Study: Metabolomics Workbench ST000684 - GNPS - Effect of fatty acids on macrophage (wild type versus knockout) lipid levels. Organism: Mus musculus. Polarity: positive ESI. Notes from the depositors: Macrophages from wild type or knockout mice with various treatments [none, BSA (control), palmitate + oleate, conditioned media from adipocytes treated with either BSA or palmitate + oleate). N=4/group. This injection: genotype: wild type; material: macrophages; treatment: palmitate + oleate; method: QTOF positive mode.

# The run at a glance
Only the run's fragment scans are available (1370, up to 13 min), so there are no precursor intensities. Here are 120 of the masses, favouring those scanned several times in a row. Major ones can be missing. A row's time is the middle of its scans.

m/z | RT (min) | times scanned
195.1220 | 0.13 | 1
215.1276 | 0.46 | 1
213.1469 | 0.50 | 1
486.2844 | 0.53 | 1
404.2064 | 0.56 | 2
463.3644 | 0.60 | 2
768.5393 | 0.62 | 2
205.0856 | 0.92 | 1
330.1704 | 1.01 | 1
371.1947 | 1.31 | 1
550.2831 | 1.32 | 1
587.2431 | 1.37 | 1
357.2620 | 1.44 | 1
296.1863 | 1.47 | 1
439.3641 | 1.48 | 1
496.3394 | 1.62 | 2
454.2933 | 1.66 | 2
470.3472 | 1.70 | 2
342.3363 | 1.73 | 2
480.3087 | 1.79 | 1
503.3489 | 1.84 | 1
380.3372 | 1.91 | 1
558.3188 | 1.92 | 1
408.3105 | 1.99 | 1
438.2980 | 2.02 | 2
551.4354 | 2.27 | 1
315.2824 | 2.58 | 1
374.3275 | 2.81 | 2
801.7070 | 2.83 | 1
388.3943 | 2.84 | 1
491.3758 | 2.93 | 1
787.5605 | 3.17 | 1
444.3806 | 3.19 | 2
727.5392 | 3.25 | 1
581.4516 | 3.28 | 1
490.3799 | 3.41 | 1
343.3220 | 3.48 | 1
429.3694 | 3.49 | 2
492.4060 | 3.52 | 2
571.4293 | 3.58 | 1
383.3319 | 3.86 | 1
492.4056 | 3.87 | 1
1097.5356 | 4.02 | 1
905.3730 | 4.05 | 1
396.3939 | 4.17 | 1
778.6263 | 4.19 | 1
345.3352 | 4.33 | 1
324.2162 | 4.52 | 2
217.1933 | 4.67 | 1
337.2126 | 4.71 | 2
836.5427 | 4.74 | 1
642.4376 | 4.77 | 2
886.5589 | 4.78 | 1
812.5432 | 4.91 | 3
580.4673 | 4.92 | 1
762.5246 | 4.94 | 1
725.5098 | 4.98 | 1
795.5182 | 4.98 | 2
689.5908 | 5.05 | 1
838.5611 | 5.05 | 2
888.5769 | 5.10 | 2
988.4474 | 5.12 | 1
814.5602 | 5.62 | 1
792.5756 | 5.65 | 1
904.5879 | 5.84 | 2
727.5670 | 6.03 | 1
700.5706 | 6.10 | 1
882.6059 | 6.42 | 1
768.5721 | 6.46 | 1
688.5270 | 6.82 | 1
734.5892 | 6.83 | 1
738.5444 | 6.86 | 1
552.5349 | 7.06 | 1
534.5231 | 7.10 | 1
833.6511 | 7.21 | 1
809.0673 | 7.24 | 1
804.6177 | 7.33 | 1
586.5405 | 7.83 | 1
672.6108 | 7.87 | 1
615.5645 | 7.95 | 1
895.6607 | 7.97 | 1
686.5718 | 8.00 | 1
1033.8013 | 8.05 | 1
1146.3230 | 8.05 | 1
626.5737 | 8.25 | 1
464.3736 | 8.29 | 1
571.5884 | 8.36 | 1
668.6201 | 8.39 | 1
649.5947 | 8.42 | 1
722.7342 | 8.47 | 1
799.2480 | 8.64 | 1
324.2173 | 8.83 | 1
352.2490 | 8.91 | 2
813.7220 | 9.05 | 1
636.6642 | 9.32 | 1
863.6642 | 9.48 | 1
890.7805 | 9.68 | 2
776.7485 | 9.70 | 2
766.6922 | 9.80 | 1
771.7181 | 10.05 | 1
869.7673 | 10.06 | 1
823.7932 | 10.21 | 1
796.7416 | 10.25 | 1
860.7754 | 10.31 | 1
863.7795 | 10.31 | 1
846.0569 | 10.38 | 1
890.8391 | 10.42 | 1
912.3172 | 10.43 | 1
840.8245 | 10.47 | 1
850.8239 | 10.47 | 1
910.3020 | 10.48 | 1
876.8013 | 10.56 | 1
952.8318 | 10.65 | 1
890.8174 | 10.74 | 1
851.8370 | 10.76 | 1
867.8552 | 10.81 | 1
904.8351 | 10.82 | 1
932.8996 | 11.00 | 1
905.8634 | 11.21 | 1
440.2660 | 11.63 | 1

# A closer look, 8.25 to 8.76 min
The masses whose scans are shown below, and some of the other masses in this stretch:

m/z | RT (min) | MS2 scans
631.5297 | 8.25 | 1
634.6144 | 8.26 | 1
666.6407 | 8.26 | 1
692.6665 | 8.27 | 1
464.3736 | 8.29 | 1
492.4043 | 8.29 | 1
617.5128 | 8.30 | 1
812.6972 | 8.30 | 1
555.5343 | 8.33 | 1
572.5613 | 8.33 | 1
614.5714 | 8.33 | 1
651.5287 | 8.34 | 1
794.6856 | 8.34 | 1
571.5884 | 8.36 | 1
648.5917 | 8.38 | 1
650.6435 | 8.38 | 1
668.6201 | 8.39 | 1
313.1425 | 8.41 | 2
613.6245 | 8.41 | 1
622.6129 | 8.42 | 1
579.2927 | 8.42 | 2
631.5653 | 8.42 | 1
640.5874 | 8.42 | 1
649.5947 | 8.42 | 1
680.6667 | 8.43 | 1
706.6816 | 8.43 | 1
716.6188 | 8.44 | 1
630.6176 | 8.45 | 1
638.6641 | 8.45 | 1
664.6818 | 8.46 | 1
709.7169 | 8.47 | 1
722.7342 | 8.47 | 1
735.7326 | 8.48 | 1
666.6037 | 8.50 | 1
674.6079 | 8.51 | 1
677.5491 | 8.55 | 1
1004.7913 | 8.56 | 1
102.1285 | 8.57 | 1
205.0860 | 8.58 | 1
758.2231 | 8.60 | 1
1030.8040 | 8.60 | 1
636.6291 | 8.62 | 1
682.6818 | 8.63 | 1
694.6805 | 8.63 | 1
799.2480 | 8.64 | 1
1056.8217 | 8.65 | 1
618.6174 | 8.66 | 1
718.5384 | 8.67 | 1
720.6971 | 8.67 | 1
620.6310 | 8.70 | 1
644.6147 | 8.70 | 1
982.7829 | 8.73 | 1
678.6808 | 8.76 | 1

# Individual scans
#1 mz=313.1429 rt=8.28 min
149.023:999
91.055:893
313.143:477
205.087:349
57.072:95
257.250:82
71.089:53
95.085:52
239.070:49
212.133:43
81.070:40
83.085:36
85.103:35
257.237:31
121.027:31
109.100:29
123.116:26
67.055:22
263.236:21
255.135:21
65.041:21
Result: Likely Benzyl butyl phthalate, CCCCOC(=O)c1ccccc1C(=O)OCc1ccccc1 or a close isomer (C19H20O4, [M+H]+). Class: Benzene and substituted derivatives.
Candidates for C19H20O4 [M+H]+, with the chance of each: 0.44 Benzyl butyl phthalate, CCCCOC(=O)c1ccccc1C(=O)OCc1ccccc1; 0.56 not listed
Assigned peaks: 81.070 C6H9+; 91.055 C7H7+; 95.085 C7H11+; 149.023 C8H5O3+; 205.087 C12H13O3+; 239.070 C15H11O3+ (C4H10O lost); 313.143 C19H21O4+ (precursor)

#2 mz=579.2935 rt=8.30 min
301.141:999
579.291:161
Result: Tentative composition C32H44NaO8+. This scan alone may not settle the call.

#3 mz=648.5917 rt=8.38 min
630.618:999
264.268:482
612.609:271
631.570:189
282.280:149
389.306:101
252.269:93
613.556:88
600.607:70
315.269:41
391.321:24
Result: Composition C41H78NO4+; not identified further. Some main peaks are unassigned, so the spectrum may be mixed.

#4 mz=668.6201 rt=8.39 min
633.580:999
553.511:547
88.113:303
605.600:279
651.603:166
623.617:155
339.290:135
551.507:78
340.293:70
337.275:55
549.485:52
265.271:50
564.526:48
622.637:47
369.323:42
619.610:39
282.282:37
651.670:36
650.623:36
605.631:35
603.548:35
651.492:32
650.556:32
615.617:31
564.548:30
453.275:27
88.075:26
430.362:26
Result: Likely formula C41H78O5 ([M+NH4]+, ion C41H82NO5+).

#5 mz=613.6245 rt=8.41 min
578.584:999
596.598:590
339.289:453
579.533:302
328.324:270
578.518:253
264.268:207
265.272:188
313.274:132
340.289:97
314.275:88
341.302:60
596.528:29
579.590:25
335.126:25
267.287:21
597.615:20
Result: Likely the lipid Cer 38:0;O2 (C38H77NO3, [M+NH4]+).
Assigned peaks: 264.268 C18H34N+; 313.274 C19H37O3+; 578.584 C38H76NO2+ (H2O + NH3 lost); 596.598 C38H78NO3+ (NH3 lost)

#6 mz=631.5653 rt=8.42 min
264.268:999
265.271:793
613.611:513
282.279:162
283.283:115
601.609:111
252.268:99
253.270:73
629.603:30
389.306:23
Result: Composition C41H75O4+; not identified further. Another ion of the same compound would help confirm this.

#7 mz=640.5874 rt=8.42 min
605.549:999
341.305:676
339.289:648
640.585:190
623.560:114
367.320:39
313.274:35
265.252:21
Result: Lipid: DG 18:0_18:1 (C39H74O5, [M+NH4]+). Chain lengths come from the fragments; sn-positions and double-bond positions are open.
Assigned peaks: 339.289 C21H39O3+; 341.305 C21H41O3+; 605.549 C39H73O4+ (H2O + NH3 lost); 623.560 C39H75O5+ (NH3 lost); 640.585 C39H78NO5+ (precursor)

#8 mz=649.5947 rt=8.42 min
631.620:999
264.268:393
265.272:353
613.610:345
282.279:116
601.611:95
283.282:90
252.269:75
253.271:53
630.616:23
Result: Tentative composition C41H78NO4+. The selected precursor is its M+1 isotope peak.

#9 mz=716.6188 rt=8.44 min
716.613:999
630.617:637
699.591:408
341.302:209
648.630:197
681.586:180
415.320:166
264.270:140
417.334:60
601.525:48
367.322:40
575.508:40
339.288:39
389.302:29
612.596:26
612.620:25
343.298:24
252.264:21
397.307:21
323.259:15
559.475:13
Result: Composition C45H82NO5+; not identified further. Class: Glycerolipids.
Assigned peaks: 264.270 C18H34N+; 339.288 C21H39O3+; 367.322 C23H43O3+; 415.320 C27H43O3+; 417.334 C27H45O3+; 630.617 C42H80NO2+ (C3H2O3 lost); 699.591 C45H79O5+ (NH3 lost); 716.613 C45H82NO5+ (precursor)

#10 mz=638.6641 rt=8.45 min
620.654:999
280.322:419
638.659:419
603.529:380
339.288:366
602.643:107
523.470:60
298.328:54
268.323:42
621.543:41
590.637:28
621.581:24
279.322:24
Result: Mass differences fit H2O to 620.654, 2 H2O to 602.643. No formula scored well. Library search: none.

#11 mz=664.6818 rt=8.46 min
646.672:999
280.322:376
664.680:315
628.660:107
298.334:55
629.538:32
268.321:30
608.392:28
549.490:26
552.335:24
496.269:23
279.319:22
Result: Mass differences fit H2O to 646.672, 2 H2O to 628.660. No formula scored well. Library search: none.

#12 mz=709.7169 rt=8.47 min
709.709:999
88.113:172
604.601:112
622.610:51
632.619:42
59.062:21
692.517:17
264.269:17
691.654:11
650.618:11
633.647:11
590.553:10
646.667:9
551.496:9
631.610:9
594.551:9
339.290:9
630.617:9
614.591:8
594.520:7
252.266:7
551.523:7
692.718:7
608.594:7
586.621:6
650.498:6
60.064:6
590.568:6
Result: Fragments with one fitting formula: 88.113 C5H14N+. Tentative formulas, best first: C45H93N2O3+, score 0.13. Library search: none.

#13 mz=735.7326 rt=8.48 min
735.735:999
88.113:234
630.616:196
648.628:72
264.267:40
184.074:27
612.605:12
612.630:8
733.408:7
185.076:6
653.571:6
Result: Fragments with one fitting formula: 88.113 C5H14N+. Tentative formulas, best first: C47H95N2O3+, score 0.24. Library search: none.

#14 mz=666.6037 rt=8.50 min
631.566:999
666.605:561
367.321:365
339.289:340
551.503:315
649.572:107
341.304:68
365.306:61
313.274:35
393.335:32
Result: Fragments are those of a diacylglycerol. Mass fits DG 18:1_20:1, C41H76O5, as [M+NH4]+. Double-bond positions are not determined.
Assigned peaks: 339.289 C21H39O3+; 341.304 C21H41O3+; 365.306 C23H41O3+; 367.321 C23H43O3+; 551.503 C35H67O4+; 631.566 C41H75O4+ (H2O + NH3 lost); 649.572 C41H77O5+ (NH3 lost); 666.605 C41H80NO5+ (precursor)

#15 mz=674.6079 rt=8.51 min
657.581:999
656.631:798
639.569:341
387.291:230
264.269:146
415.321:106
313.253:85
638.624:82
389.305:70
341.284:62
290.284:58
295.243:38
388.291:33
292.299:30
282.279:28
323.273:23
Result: Likely formula C43H76O4 ([M+NH4]+, ion C43H80NO4+). Class: Glycerolipids.
Assigned peaks: 264.269 C18H34N+; 290.284 C20H36N+; 313.253 C22H33O+; 341.284 C24H37O+; 389.305 C25H41O3+; 639.569 C43H75O3+ (H2O + NH3 lost); 657.581 C43H77O4+ (NH3 lost)

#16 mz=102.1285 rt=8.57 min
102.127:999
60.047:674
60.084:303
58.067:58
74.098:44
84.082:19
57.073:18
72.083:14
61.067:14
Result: Tentative composition C6H16N+.

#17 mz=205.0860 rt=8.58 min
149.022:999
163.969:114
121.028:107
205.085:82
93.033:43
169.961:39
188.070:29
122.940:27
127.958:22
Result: Likely Monobutyl phthalate, CCCCOC(=O)c1ccccc1C(=O)O or a close isomer (C12H14O4, [M+H-H2O]+). Class: Benzene and substituted derivatives.
Candidates for C12H14O4 [M+H-H2O]+, with the chance of each: 0.40 Monobutyl phthalate, CCCCOC(=O)c1ccccc1C(=O)O; 0.60 not listed
Assigned peaks: 93.033 C6H5O+; 121.028 C7H5O2+ (C5H8O lost); 149.022 C8H5O3+ (C4H8 lost); 205.085 C12H13O3+ (precursor)

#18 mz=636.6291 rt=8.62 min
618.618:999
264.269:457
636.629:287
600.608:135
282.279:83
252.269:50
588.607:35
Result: ceramide; Cer 18:1;O2/23:0; C41H81NO3; [M+H]+. Double-bond positions are not determined.
Assigned peaks: 252.269 C17H34N+; 264.269 C18H34N+; 282.279 C18H36NO+; 600.608 C41H78NO+ (2 H2O lost); 618.618 C41H80NO2+ (H2O lost); 636.629 C41H82NO3+ (precursor)

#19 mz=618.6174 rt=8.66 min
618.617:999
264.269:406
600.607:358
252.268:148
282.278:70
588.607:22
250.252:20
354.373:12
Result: Comes out with scan 18, and the two masses fit one molecule, C41H81NO3, as [M+H]+ there and [M+H-H2O]+ here. So this ion is probably C41H80NO2+.
Assigned peaks: 250.252 C17H32N+; 252.268 C17H34N+; 264.269 C18H34N+; 282.278 C18H36NO+; 588.607 C40H78NO+ (CH2O lost); 600.607 C41H78NO+ (H2O lost); 618.617 C41H80NO2+ (precursor)

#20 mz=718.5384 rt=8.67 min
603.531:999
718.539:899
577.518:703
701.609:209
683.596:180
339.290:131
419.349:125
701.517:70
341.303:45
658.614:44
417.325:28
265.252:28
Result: phosphatidylethanolamine; PE 34:1; C39H76NO8P; [M+H]+.
Assigned peaks: 339.290 C21H39O3+; 341.303 C21H41O3+; 577.518 C37H69O4+; 718.539 C39H77NO8P+ (precursor)

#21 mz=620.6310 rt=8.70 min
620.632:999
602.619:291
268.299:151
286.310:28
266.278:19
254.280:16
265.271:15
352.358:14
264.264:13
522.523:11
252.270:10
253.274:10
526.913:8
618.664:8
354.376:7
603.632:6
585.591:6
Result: Tentative composition C41H82NO2+. This scan alone may not settle the call.
Candidates for C41H81NO2 [M+H]+, with the chance of each: 0.17 CCCCCCCCCCCCCC=CC(O)C(C)NC(=O)CCCCCCCCCCCCCCCCCCCCCC (in silico); 0.83 not listed
Assigned peaks: 268.299 C18H38N+; 286.310 C18H40NO+; 352.358 C23H46NO+; 602.619 C41H80NO+ (H2O lost); 620.632 C41H82NO2+ (precursor)

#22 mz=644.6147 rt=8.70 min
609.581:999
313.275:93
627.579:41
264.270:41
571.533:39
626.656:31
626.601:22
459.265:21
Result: Tentative formulas, best first: C39H82NO5+, score 0.65. Assuming C39H82NO5+: assigned product ions: 609.581 C39H77O4+, 313.275 C19H37O3+. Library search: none.

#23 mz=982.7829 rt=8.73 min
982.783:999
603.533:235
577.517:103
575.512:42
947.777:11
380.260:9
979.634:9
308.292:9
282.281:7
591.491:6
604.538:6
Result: Tentative composition C57H109NO9P+.
Assigned peaks: 577.517 C37H69O4+; 603.533 C39H71O4+; 982.783 C57H109NO9P+ (precursor)

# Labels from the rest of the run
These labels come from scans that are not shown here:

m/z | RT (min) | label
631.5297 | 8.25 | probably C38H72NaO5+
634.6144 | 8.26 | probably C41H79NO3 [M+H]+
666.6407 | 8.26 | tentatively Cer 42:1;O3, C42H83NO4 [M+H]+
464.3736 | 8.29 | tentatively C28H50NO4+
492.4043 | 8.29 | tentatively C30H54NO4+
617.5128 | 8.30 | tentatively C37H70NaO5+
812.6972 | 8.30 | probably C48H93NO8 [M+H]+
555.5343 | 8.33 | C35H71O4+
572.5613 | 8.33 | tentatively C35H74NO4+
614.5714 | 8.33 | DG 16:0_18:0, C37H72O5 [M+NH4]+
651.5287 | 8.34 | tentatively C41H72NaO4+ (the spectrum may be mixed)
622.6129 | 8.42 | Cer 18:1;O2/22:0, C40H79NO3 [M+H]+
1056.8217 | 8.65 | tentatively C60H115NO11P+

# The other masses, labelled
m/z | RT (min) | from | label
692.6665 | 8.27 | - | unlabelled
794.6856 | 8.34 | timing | probably [M+H-H2O]+ of the molecule that gives 812.6972 (C48H93NO8)
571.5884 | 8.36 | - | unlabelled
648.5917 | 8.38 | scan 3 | probably C41H78NO4+ (the spectrum may be mixed)
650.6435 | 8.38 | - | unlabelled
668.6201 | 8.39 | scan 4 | probably C41H78O5 [M+NH4]+
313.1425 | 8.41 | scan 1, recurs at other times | likely Benzyl butyl phthalate or an isomer, C19H20O4 [M+H]+, usually a lab contaminant (perhaps background, or a peak's tail)
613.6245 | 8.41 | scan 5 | likely Cer 38:0;O2, C38H77NO3 [M+NH4]+
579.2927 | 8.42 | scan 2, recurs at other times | tentatively C32H44NaO8+ (perhaps background, or a peak's tail)
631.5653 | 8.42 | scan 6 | probably C41H75O4+
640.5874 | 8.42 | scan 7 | DG 18:0_18:1, C39H74O5 [M+NH4]+
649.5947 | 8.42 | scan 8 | perhaps an isotope peak of C41H78NO4+
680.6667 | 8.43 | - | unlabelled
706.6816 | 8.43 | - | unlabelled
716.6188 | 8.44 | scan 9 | C45H82NO5+
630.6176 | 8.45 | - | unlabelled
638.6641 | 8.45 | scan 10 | unlabelled
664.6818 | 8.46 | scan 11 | unlabelled
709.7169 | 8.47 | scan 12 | unlabelled
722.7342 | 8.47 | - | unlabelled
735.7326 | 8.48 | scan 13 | unlabelled
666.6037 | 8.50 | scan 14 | DG 18:1_20:1, C41H76O5 [M+NH4]+
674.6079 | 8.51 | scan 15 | probably C43H76O4 [M+NH4]+
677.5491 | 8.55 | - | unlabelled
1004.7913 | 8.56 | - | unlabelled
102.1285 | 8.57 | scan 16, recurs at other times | tentatively C6H16N+ (perhaps background, or a peak's tail)
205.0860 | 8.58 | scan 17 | likely Monobutyl phthalate or an isomer, C12H14O4 [M+H-H2O]+, usually a lab contaminant
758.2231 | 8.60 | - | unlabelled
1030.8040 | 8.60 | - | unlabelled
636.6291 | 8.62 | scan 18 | Cer 18:1;O2/23:0, C41H81NO3 [M+H]+
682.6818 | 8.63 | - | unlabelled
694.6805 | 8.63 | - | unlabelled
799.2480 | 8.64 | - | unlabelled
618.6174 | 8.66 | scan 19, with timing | probably [M+H-H2O]+ of the molecule that gives 636.6291 (Cer 18:1;O2/23:0)
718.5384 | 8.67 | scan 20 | PE 34:1, C39H76NO8P [M+H]+
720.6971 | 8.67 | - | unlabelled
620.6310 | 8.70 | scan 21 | tentatively C41H82NO2+
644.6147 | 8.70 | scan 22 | unlabelled
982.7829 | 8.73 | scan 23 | tentatively C57H109NO9P+
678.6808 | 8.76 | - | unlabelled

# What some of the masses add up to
- At 8.30 min, 2 masses probably come from one molecule, C48H93NO8: 812.6972 [M+H]+ and 794.6856 [M+H-H2O]+.
- At 8.62 min, 2 masses probably come from one molecule, Cer 18:1;O2/23:0 (C41H81NO3): 636.6291 [M+H]+ and 618.6174 [M+H-H2O]+.